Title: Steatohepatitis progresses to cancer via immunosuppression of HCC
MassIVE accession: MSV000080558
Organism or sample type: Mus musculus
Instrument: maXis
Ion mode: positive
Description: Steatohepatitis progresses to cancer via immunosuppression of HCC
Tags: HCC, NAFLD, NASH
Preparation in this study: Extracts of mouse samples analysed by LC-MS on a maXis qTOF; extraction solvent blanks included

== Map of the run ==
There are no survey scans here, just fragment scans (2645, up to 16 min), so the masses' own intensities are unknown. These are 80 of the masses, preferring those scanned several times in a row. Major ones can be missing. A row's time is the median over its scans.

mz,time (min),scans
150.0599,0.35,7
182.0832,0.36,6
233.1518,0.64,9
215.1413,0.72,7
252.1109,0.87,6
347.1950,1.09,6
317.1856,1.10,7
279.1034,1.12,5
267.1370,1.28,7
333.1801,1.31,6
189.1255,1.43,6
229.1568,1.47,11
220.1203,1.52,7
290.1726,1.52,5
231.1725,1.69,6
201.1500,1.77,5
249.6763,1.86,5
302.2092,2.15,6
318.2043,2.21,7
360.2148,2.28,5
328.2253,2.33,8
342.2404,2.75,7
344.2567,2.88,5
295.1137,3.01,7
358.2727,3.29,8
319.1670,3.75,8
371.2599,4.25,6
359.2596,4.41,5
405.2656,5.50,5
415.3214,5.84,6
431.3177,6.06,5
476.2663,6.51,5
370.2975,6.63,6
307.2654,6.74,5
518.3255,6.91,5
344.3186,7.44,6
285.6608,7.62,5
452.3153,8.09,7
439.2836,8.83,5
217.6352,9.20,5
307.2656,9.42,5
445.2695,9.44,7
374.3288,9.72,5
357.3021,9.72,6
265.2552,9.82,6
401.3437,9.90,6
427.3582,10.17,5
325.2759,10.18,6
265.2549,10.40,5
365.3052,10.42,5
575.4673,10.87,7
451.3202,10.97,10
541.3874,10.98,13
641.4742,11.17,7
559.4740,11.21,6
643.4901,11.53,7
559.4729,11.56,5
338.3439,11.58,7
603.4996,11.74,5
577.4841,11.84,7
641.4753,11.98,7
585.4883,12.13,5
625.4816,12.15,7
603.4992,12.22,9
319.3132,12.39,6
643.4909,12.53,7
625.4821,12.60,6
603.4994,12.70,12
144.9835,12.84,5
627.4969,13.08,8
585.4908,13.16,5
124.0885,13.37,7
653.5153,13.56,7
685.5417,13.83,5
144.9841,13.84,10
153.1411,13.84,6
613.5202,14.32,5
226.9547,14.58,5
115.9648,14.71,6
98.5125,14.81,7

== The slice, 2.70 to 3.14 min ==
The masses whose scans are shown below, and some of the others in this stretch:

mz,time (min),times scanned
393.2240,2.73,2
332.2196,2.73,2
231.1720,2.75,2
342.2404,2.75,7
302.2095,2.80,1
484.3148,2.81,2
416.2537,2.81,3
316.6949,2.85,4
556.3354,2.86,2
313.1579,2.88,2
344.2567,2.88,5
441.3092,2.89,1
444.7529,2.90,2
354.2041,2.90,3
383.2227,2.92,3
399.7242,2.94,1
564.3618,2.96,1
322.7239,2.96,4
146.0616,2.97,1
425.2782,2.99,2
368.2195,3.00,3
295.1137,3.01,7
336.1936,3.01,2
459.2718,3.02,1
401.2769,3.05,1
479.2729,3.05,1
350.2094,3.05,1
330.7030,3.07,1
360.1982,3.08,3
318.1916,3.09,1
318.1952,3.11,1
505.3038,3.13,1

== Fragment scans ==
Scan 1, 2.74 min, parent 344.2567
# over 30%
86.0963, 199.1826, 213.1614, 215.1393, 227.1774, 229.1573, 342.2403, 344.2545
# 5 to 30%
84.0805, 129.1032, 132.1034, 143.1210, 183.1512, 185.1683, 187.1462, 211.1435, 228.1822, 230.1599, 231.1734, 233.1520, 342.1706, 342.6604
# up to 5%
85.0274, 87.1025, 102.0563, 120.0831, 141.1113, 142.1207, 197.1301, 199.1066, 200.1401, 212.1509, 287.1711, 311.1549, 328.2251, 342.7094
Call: Ion formula C17H34N3O4+; adduct and structure open. (p = 1.00).
Peak formulas, by exact mass: 344.2545 = C17H34N3O4+ (precursor); 328.2251 = C16H30N3O4+ (CH4 lost); 233.1520 = C10H21N2O4+; 231.1734 = C11H23N2O3+; 229.1573 = C11H21N2O3+; 227.1774 = C12H23N2O2+; 215.1393 = C10H19N2O3+; 213.1614 = C11H21N2O2+; 211.1435 = C11H19N2O2+; 200.1401 = C9H18N3O2+; 199.1826 = C11H23N2O+; 197.1301 = C10H17N2O2+; 187.1462 = C9H19N2O2+; 183.1512 = C10H19N2O+; 132.1034 = C6H14NO2+; 129.1032 = C6H13N2O+; 120.0831 = C8H10N+; 86.0963 = C5H12N+; 84.0805 = C5H10N+

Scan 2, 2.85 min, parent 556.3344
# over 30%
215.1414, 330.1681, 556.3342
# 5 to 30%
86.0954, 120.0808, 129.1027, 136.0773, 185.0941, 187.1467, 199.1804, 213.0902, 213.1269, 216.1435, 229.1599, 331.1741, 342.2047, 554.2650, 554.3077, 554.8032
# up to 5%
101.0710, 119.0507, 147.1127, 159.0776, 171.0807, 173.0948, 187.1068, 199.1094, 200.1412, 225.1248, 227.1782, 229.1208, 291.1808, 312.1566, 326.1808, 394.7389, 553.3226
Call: C26H46N5O8+; most likely C26H45N5O8 as [M+H]+. No structure assigned. (p = 0.95). Likely class: Polypeptides.
Peak formulas, by exact mass: 556.3342 = C26H46N5O8+ (precursor); 342.2047 = C16H28N3O5+; 330.1681 = C14H24N3O6+; 229.1599 = C16H21O+; 229.1208 = C10H17N2O4+; 227.1782 = C12H23N2O2+; 215.1414 = C10H19N2O3+; 187.1467 = C9H19N2O2+; 185.0941 = C8H13N2O3+; 136.0773 = C8H10NO+; 129.1027 = C6H13N2O+; 120.0808 = C8H10N+; 101.0710 = C4H9N2O+; 86.0954 = C5H12N+
Ranked candidates for C26H45N5O8 [M+H]+: CCC(C)C(N)C(=O)NC(C(=O)NC(CC(=O)O)C(=O)N1CCCC1C(=O)NC(C(=O)O)C(C)C)C(C)CC (in silico), p=7%; CCC(C)C(NC(=O)C(N)CC(C)C)C(=O)NC(CC(=O)O)C(=O)N1CCCC1C(=O)NC(C(=O)O)C(C)C (in silico), p=4%; CC(C)CC(N)C(=O)NC(CC(C)C)C(=O)NC(CC(=O)O)C(=O)N1CCCC1C(=O)NC(C(=O)O)C(C)C (in silico), p=3%; something else, p=86%

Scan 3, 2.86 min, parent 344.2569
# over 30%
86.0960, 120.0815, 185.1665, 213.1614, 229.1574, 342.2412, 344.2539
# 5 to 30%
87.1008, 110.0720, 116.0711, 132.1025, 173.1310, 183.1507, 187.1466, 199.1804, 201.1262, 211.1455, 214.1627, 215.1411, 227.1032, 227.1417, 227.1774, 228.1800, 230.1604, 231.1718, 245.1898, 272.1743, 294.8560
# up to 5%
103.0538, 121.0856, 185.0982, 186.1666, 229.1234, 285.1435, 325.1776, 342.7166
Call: C17H34N3O4+; most likely C17H33N3O4 as [M+H]+. No structure assigned. (p = 0.99).
Peak formulas, by exact mass: 344.2539 = C17H34N3O4+ (precursor); 231.1718 = C11H23N2O3+; 229.1574 = C11H21N2O3+; 227.1774 = C12H23N2O2+; 227.1417 = C11H19N2O3+; 215.1411 = C10H19N2O3+; 213.1614 = C11H21N2O2+; 211.1455 = C11H19N2O2+; 201.1262 = C9H17N2O3+; 199.1804 = C11H23N2O+; 187.1466 = C9H19N2O2+; 185.1665 = C10H21N2O+; 185.0982 = C13H13O+; 183.1507 = C10H19N2O+; 173.1310 = C8H17N2O2+; 132.1025 = C6H14NO2+; 120.0815 = C8H10N+; 116.0711 = C5H10NO2+; 110.0720 = C5H8N3+; 103.0538 = C8H7+; 86.0960 = C5H12N+

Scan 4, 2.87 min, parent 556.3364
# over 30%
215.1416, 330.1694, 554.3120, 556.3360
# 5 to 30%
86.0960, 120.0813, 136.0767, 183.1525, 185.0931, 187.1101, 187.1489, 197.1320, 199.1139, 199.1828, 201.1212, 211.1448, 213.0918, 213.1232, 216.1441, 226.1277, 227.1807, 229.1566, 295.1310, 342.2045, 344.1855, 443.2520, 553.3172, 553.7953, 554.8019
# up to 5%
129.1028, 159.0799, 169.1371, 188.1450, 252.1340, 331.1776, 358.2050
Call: C26H46N5O8+; most likely C26H45N5O8 as [M+H]+. No structure assigned. (p = 0.95). Likely class: Polypeptides.
Peak formulas, by exact mass: 556.3360 = C26H46N5O8+ (precursor); 443.2520 = C20H35N4O7+; 344.1855 = C15H26N3O6+; 342.2045 = C16H28N3O5+; 331.1776 = C16H27O7+; 330.1694 = C14H24N3O6+; 295.1310 = C14H19N2O5+; 229.1566 = C11H21N2O3+; 227.1807 = C17H23+; 215.1416 = C10H19N2O3+; 213.0918 = C14H13O2+; 211.1448 = C11H19N2O2+; 199.1828 = C11H23N2O+; 199.1139 = C14H15O+; 197.1320 = C15H17+; 188.1450 = C13H18N+; 187.1489 = C14H19+; 187.1101 = C8H15N2O3+; 185.0931 = C8H13N2O3+; 136.0767 = C8H10NO+; 129.1028 = C6H13N2O+; 120.0813 = C8H10N+; 86.0960 = C5H12N+
Ranked candidates for C26H45N5O8 [M+H]+: CCC(C)C(N)C(=O)NC(C(=O)NC(CC(=O)O)C(=O)N1CCCC1C(=O)NC(C(=O)O)C(C)C)C(C)CC (in silico), p=7%; CCC(C)C(NC(=O)C(N)CC(C)C)C(=O)NC(CC(=O)O)C(=O)N1CCCC1C(=O)NC(C(=O)O)C(C)C (in silico), p=4%; CC(C)CC(N)C(=O)NC(CC(C)C)C(=O)NC(CC(=O)O)C(=O)N1CCCC1C(=O)NC(C(=O)O)C(C)C (in silico), p=3%; something else, p=86%

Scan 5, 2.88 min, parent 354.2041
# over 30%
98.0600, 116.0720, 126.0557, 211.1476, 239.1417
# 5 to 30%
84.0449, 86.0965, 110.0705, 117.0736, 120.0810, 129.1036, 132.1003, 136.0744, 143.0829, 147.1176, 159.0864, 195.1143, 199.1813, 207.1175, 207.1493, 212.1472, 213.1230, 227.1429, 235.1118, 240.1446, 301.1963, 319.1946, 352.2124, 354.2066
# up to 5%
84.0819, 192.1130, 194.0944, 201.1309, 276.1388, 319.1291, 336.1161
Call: C17H28N3O5+; most likely C17H27N3O5 as [M+H]+. No structure assigned. (p = 0.94). Likely class: Carboxylic acids and derivatives.
Peak formulas, by exact mass: 354.2066 = C17H28N3O5+ (precursor); 276.1388 = C14H18N3O3+; 239.1417 = C12H19N2O3+; 213.1230 = C10H17N2O3+; 207.1493 = C12H19N2O+; 207.1175 = C16H15+; 201.1309 = C14H17O+; 199.1813 = C11H23N2O+; 195.1143 = C10H15N2O2+; 194.0944 = C9H12N3O2+; 192.1130 = C10H14N3O+; 147.1176 = C11H15+; 143.0829 = C6H11N2O2+; 129.1036 = C6H13N2O+; 126.0557 = C6H8NO2+; 120.0810 = C8H10N+; 116.0720 = C5H10NO2+; 110.0705 = C5H8N3+; 98.0600 = C5H8NO+; 86.0965 = C5H12N+; 84.0819 = C5H10N+; 84.0449 = C4H6NO+
Ranked candidates for C17H27N3O5 [M+H]+: CCC(C)C(NC(=O)C1CCCN1C=O)C(=O)N1CCCC1C(=O)O (in silico), p=12%; CC(C)CC(NC(=O)C1CCCN1C=O)C(=O)N1CCCC1C(=O)O (in silico), p=6%; something else, p=82%

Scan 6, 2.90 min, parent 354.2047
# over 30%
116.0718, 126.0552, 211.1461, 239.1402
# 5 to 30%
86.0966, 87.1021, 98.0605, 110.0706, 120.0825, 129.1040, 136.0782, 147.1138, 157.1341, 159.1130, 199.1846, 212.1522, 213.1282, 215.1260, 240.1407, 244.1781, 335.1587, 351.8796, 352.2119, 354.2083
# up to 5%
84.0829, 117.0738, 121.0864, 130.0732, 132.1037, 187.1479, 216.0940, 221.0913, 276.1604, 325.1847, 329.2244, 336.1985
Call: C17H28N3O5+; most likely C17H27N3O5 as [M+H]+. No structure assigned. (p = 0.94). Likely class: Carboxylic acids and derivatives.
Peak formulas, by exact mass: 354.2083 = C17H28N3O5+ (precursor); 276.1604 = C16H22NO3+ (CH6N2O2 lost); 239.1402 = C12H19N2O3+; 221.0913 = C11H13N2O3+; 213.1282 = C15H17O+; 211.1461 = C11H19N2O2+; 187.1479 = C14H19+; 159.1130 = C7H15N2O2+; 157.1341 = C8H17N2O+; 147.1138 = C6H15N2O2+; 136.0782 = C8H10NO+; 132.1037 = C6H14NO2+; 129.1040 = C6H13N2O+; 126.0552 = C6H8NO2+; 120.0825 = C8H10N+; 116.0718 = C5H10NO2+; 110.0706 = C5H8N3+; 98.0605 = C5H8NO+; 86.0966 = C5H12N+; 84.0829 = C5H10N+
Ranked candidates for C17H27N3O5 [M+H]+: CCC(C)C(NC(=O)C1CCCN1C=O)C(=O)N1CCCC1C(=O)O (in silico), p=12%; CC(C)CC(NC(=O)C1CCCN1C=O)C(=O)N1CCCC1C(=O)O (in silico), p=6%; something else, p=82%

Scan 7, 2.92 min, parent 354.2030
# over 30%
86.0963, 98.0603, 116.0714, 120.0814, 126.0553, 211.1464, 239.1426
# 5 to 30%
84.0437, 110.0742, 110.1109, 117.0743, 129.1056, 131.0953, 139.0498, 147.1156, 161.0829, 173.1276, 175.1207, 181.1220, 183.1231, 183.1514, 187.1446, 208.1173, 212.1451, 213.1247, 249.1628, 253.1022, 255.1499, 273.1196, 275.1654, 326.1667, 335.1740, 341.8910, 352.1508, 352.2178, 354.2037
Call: C17H28N3O5+; most likely C17H27N3O5 as [M+H]+. No structure assigned. (p = 0.92). Likely class: Carboxylic acids and derivatives.
Peak formulas, by exact mass: 354.2037 = C17H28N3O5+ (precursor); 255.1499 = C16H19N2O+; 249.1628 = C14H21N2O2+; 239.1426 = C12H19N2O3+; 213.1247 = C10H17N2O3+; 212.1451 = C15H18N+; 211.1464 = C11H19N2O2+; 208.1173 = C8H18NO5+; 187.1446 = C9H19N2O2+; 183.1514 = C10H19N2O+; 161.0829 = C7H13O4+; 139.0498 = C6H7N2O2+; 126.0553 = C6H8NO2+; 120.0814 = C8H10N+; 116.0714 = C5H10NO2+; 98.0603 = C5H8NO+; 86.0963 = C5H12N+; 84.0437 = C4H6NO+
Ranked candidates for C17H27N3O5 [M+H]+: CCC(C)C(NC(=O)C1CCCN1C=O)C(=O)N1CCCC1C(=O)O (in silico), p=12%; CC(C)CC(NC(=O)C1CCCN1C=O)C(=O)N1CCCC1C(=O)O (in silico), p=6%; something else, p=82%

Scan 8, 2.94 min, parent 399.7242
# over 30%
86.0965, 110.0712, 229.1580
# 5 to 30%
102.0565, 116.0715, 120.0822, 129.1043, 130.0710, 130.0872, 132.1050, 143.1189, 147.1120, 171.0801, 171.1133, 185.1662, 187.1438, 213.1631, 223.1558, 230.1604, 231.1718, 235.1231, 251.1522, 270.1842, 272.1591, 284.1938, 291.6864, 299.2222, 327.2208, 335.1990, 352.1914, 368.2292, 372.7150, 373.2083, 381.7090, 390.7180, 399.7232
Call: Losses from the precursor: HCN to 372.7150. Low-mass fragments fit 120.0822 C8H10N+, 116.0715 C5H10NO2+, 102.0565 C4H8NO2+, 86.0965 C5H12N+.

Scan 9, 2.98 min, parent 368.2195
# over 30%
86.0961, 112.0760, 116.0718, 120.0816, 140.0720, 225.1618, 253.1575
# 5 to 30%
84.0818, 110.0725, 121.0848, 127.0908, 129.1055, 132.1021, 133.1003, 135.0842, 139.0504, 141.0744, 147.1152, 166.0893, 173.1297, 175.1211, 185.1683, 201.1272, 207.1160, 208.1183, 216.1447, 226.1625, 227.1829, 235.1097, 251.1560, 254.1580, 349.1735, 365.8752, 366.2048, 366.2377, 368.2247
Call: C18H30N3O5+; most likely C18H29N3O5 as [M+H]+. No structure assigned. (p = 0.96). Likely class: Polypeptides.
Peak formulas, by exact mass: 368.2247 = C18H30N3O5+ (precursor); 253.1575 = C13H21N2O3+; 251.1560 = C17H19N2+; 235.1097 = C12H15N2O3+; 227.1829 = C17H23+; 225.1618 = C12H21N2O2+; 207.1160 = C11H15N2O2+; 173.1297 = C8H17N2O2+; 147.1152 = C6H15N2O2+; 140.0720 = C7H10NO2+; 139.0504 = C6H7N2O2+; 132.1021 = C6H14NO2+; 120.0816 = C8H10N+; 116.0718 = C5H10NO2+; 112.0760 = C6H10NO+; 110.0725 = C5H8N3+; 86.0961 = C5H12N+; 84.0818 = C5H10N+
Ranked candidates for C18H29N3O5 [M+H]+: CCC(C)C(NC(=O)C1CCCN1C(C)=O)C(=O)N1CCCC1C(=O)O (in silico), p=9%; CC(=O)N1CCCC1C(=O)NC(CC(C)C)C(=O)N1CCCC1C(=O)O (in silico), p=8%; something else, p=83%

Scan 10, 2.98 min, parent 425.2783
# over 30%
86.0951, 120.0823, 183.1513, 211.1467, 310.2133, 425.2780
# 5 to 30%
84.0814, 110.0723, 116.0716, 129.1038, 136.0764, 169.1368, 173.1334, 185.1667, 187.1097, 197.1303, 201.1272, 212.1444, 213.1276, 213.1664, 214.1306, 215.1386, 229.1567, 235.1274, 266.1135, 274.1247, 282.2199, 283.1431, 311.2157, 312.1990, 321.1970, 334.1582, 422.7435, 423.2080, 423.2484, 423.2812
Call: C21H37N4O5+; most likely C21H36N4O5 as [M+H]+. No structure assigned. (p = 0.96).
Peak formulas, by exact mass: 425.2780 = C21H37N4O5+ (precursor); 321.1970 = C16H25N4O3+; 312.1990 = C20H26NO2+; 310.2133 = C16H28N3O3+; 283.1431 = C12H19N4O4+; 282.2199 = C15H28N3O2+; 266.1135 = C12H16N3O4+; 229.1567 = C11H21N2O3+; 215.1386 = C10H19N2O3+; 213.1664 = C16H21+; 212.1444 = C15H18N+; 211.1467 = C11H19N2O2+; 197.1303 = C10H17N2O2+; 187.1097 = C8H15N2O3+; 185.1667 = C10H21N2O+; 183.1513 = C10H19N2O+; 173.1334 = C13H17+; 136.0764 = C8H10NO+; 129.1038 = C6H13N2O+; 120.0823 = C8H10N+; 116.0716 = C5H10NO2+; 110.0723 = C5H8N3+; 84.0814 = C5H10N+
Ranked candidates for C21H36N4O5 [M+H]+: CC(C)CC(N)C(=O)N1CCCC1C(=O)NC(C(=O)N1CCCC1C(=O)O)C(C)C (in silico), p=9%; CCC(C)C(N)C(=O)N1CCCC1C(=O)NC(C(=O)N1CCCC1C(=O)O)C(C)C (in silico), p=3%; something else, p=88%

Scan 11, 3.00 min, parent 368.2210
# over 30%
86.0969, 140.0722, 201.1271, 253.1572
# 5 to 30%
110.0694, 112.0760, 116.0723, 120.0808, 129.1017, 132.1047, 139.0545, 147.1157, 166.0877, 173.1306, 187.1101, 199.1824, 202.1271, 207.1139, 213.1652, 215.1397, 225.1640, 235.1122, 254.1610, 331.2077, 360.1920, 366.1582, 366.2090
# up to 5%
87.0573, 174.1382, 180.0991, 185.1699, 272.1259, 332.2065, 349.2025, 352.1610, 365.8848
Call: C18H30N3O5+; most likely C18H29N3O5 as [M+H]+. No structure assigned. (p = 0.96). Likely class: Polypeptides.
Peak formulas, by exact mass: 272.1259 = C11H18N3O5+ (C7H12 lost); 253.1572 = C13H21N2O3+; 235.1122 = C17H15O+; 225.1640 = C17H21+; 215.1397 = C10H19N2O3+; 213.1652 = C16H21+; 207.1139 = C11H15N2O2+; 199.1824 = C11H23N2O+; 187.1101 = C8H15N2O3+; 180.0991 = C5H14N3O4+; 173.1306 = C8H17N2O2+; 166.0877 = C9H12NO2+; 140.0722 = C7H10NO2+; 139.0545 = C11H7+; 129.1017 = C6H13N2O+; 120.0808 = C8H10N+; 116.0723 = C5H10NO2+; 112.0760 = C6H10NO+; 87.0573 = C3H7N2O+; 86.0969 = C5H12N+
Ranked candidates for C18H29N3O5 [M+H]+: CCC(C)C(NC(=O)C1CCCN1C(C)=O)C(=O)N1CCCC1C(=O)O (in silico), p=9%; CC(=O)N1CCCC1C(=O)NC(CC(C)C)C(=O)N1CCCC1C(=O)O (in silico), p=8%; something else, p=83%

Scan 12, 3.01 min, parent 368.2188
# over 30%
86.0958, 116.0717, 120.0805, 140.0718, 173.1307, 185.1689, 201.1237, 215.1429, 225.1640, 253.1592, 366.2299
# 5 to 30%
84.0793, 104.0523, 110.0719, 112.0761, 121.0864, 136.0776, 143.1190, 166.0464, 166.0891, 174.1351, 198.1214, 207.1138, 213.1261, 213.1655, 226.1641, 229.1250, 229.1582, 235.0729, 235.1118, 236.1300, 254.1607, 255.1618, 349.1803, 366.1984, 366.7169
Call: C18H30N3O5+; most likely C18H29N3O5 as [M+H]+. No structure assigned. (p = 0.93). Likely class: Polypeptides.
Peak formulas, by exact mass: 236.1300 = C13H18NO3+; 229.1250 = C15H17O2+; 225.1640 = C17H21+; 213.1655 = C16H21+; 213.1261 = C10H17N2O3+; 207.1138 = C11H15N2O2+; 201.1237 = C9H17N2O3+; 173.1307 = C8H17N2O2+; 166.0891 = C9H12NO2+; 166.0464 = C3H8N3O5+; 143.1190 = C7H15N2O+; 140.0718 = C7H10NO2+; 136.0776 = C8H10NO+; 120.0805 = C8H10N+; 116.0717 = C5H10NO2+; 112.0761 = C6H10NO+; 110.0719 = C5H8N3+; 86.0958 = C5H12N+
Ranked candidates for C18H29N3O5 [M+H]+: CCC(C)C(NC(=O)C1CCCN1C(C)=O)C(=O)N1CCCC1C(=O)O (in silico), p=9%; CC(=O)N1CCCC1C(=O)NC(CC(C)C)C(=O)N1CCCC1C(=O)O (in silico), p=8%; something else, p=83%

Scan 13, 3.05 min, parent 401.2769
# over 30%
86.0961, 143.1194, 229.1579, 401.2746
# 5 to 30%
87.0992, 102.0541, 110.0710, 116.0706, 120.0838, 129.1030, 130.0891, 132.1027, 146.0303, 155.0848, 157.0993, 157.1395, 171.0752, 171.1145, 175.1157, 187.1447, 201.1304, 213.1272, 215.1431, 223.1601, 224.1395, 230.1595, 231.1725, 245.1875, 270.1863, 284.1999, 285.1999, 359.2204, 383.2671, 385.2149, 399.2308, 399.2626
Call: C19H37N4O5+; most likely C19H36N4O5 as [M+H]+. No structure assigned. (p = 0.92).
Peak formulas, by exact mass: 401.2746 = C19H37N4O5+ (precursor); 383.2671 = C19H35N4O4+ (H2O lost); 285.1999 = C18H25N2O+; 284.1999 = C14H26N3O3+; 270.1863 = C18H24NO+; 245.1875 = C12H25N2O3+; 231.1725 = C11H23N2O3+; 224.1395 = C11H18N3O2+; 201.1304 = C14H17O+; 187.1447 = C9H19N2O2+; 171.1145 = C8H15N2O2+; 157.0993 = C7H13N2O2+; 143.1194 = C7H15N2O+; 132.1027 = C6H14NO2+; 129.1030 = C6H13N2O+; 116.0706 = C5H10NO2+; 110.0710 = C5H8N3+; 86.0961 = C5H12N+

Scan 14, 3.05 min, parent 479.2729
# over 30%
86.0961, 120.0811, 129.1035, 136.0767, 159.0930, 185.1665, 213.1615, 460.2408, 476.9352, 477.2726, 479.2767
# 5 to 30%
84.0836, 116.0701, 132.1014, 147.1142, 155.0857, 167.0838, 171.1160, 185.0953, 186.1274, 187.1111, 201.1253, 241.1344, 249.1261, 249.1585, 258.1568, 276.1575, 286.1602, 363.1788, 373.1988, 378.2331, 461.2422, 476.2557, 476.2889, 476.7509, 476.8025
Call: Low-mass fragments fit 116.0701 C5H10NO2+, 86.0961 C5H12N+.

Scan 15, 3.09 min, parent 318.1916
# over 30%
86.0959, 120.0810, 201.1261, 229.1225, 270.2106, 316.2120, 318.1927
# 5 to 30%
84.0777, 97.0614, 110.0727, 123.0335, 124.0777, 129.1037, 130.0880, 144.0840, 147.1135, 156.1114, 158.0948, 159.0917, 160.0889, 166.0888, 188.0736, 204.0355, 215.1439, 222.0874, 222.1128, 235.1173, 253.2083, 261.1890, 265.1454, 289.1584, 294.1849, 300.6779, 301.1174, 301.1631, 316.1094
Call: Tentative composition C15H28NO6+. The call may need more than this one scan.

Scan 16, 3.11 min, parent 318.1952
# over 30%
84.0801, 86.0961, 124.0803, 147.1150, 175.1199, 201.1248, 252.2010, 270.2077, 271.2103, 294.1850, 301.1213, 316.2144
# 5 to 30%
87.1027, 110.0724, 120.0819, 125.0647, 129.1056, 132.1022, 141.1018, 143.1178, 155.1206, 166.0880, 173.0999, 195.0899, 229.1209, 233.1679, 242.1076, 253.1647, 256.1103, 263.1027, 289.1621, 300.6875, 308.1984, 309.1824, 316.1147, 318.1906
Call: Tentative composition C15H28NO6+. The call may need more than this one scan. Some main peaks are unassigned, so the spectrum may be mixed.

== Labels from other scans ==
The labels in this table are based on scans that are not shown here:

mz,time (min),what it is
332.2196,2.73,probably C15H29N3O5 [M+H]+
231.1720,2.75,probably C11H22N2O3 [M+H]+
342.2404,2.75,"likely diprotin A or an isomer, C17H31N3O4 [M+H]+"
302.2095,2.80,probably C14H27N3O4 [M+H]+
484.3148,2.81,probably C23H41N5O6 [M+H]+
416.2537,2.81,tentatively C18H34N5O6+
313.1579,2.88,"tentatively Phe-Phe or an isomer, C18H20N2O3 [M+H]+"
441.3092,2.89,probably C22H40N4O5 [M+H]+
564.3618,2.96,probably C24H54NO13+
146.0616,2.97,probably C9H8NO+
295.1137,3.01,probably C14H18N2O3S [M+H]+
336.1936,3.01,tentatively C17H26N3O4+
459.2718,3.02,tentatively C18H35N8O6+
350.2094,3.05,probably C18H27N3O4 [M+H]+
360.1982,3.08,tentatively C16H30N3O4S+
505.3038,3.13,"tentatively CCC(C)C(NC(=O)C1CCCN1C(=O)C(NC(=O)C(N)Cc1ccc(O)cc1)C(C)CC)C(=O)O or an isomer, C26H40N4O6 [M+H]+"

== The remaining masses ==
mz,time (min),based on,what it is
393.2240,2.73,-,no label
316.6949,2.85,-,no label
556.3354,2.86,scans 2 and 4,probably C26H45N5O8 [M+H]+
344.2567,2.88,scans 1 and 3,probably C17H33N3O4 [M+H]+
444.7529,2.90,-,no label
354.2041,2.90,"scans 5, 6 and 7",probably C17H27N3O5 [M+H]+
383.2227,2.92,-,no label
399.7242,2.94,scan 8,no label
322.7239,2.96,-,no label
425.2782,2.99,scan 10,probably C21H36N4O5 [M+H]+
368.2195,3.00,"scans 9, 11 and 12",probably C18H29N3O5 [M+H]+
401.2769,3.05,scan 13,probably C19H36N4O5 [M+H]+
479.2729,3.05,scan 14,no label
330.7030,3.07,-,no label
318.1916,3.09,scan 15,tentatively C15H28NO6+
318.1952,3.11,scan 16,tentatively C15H28NO6+ (the spectrum may be mixed)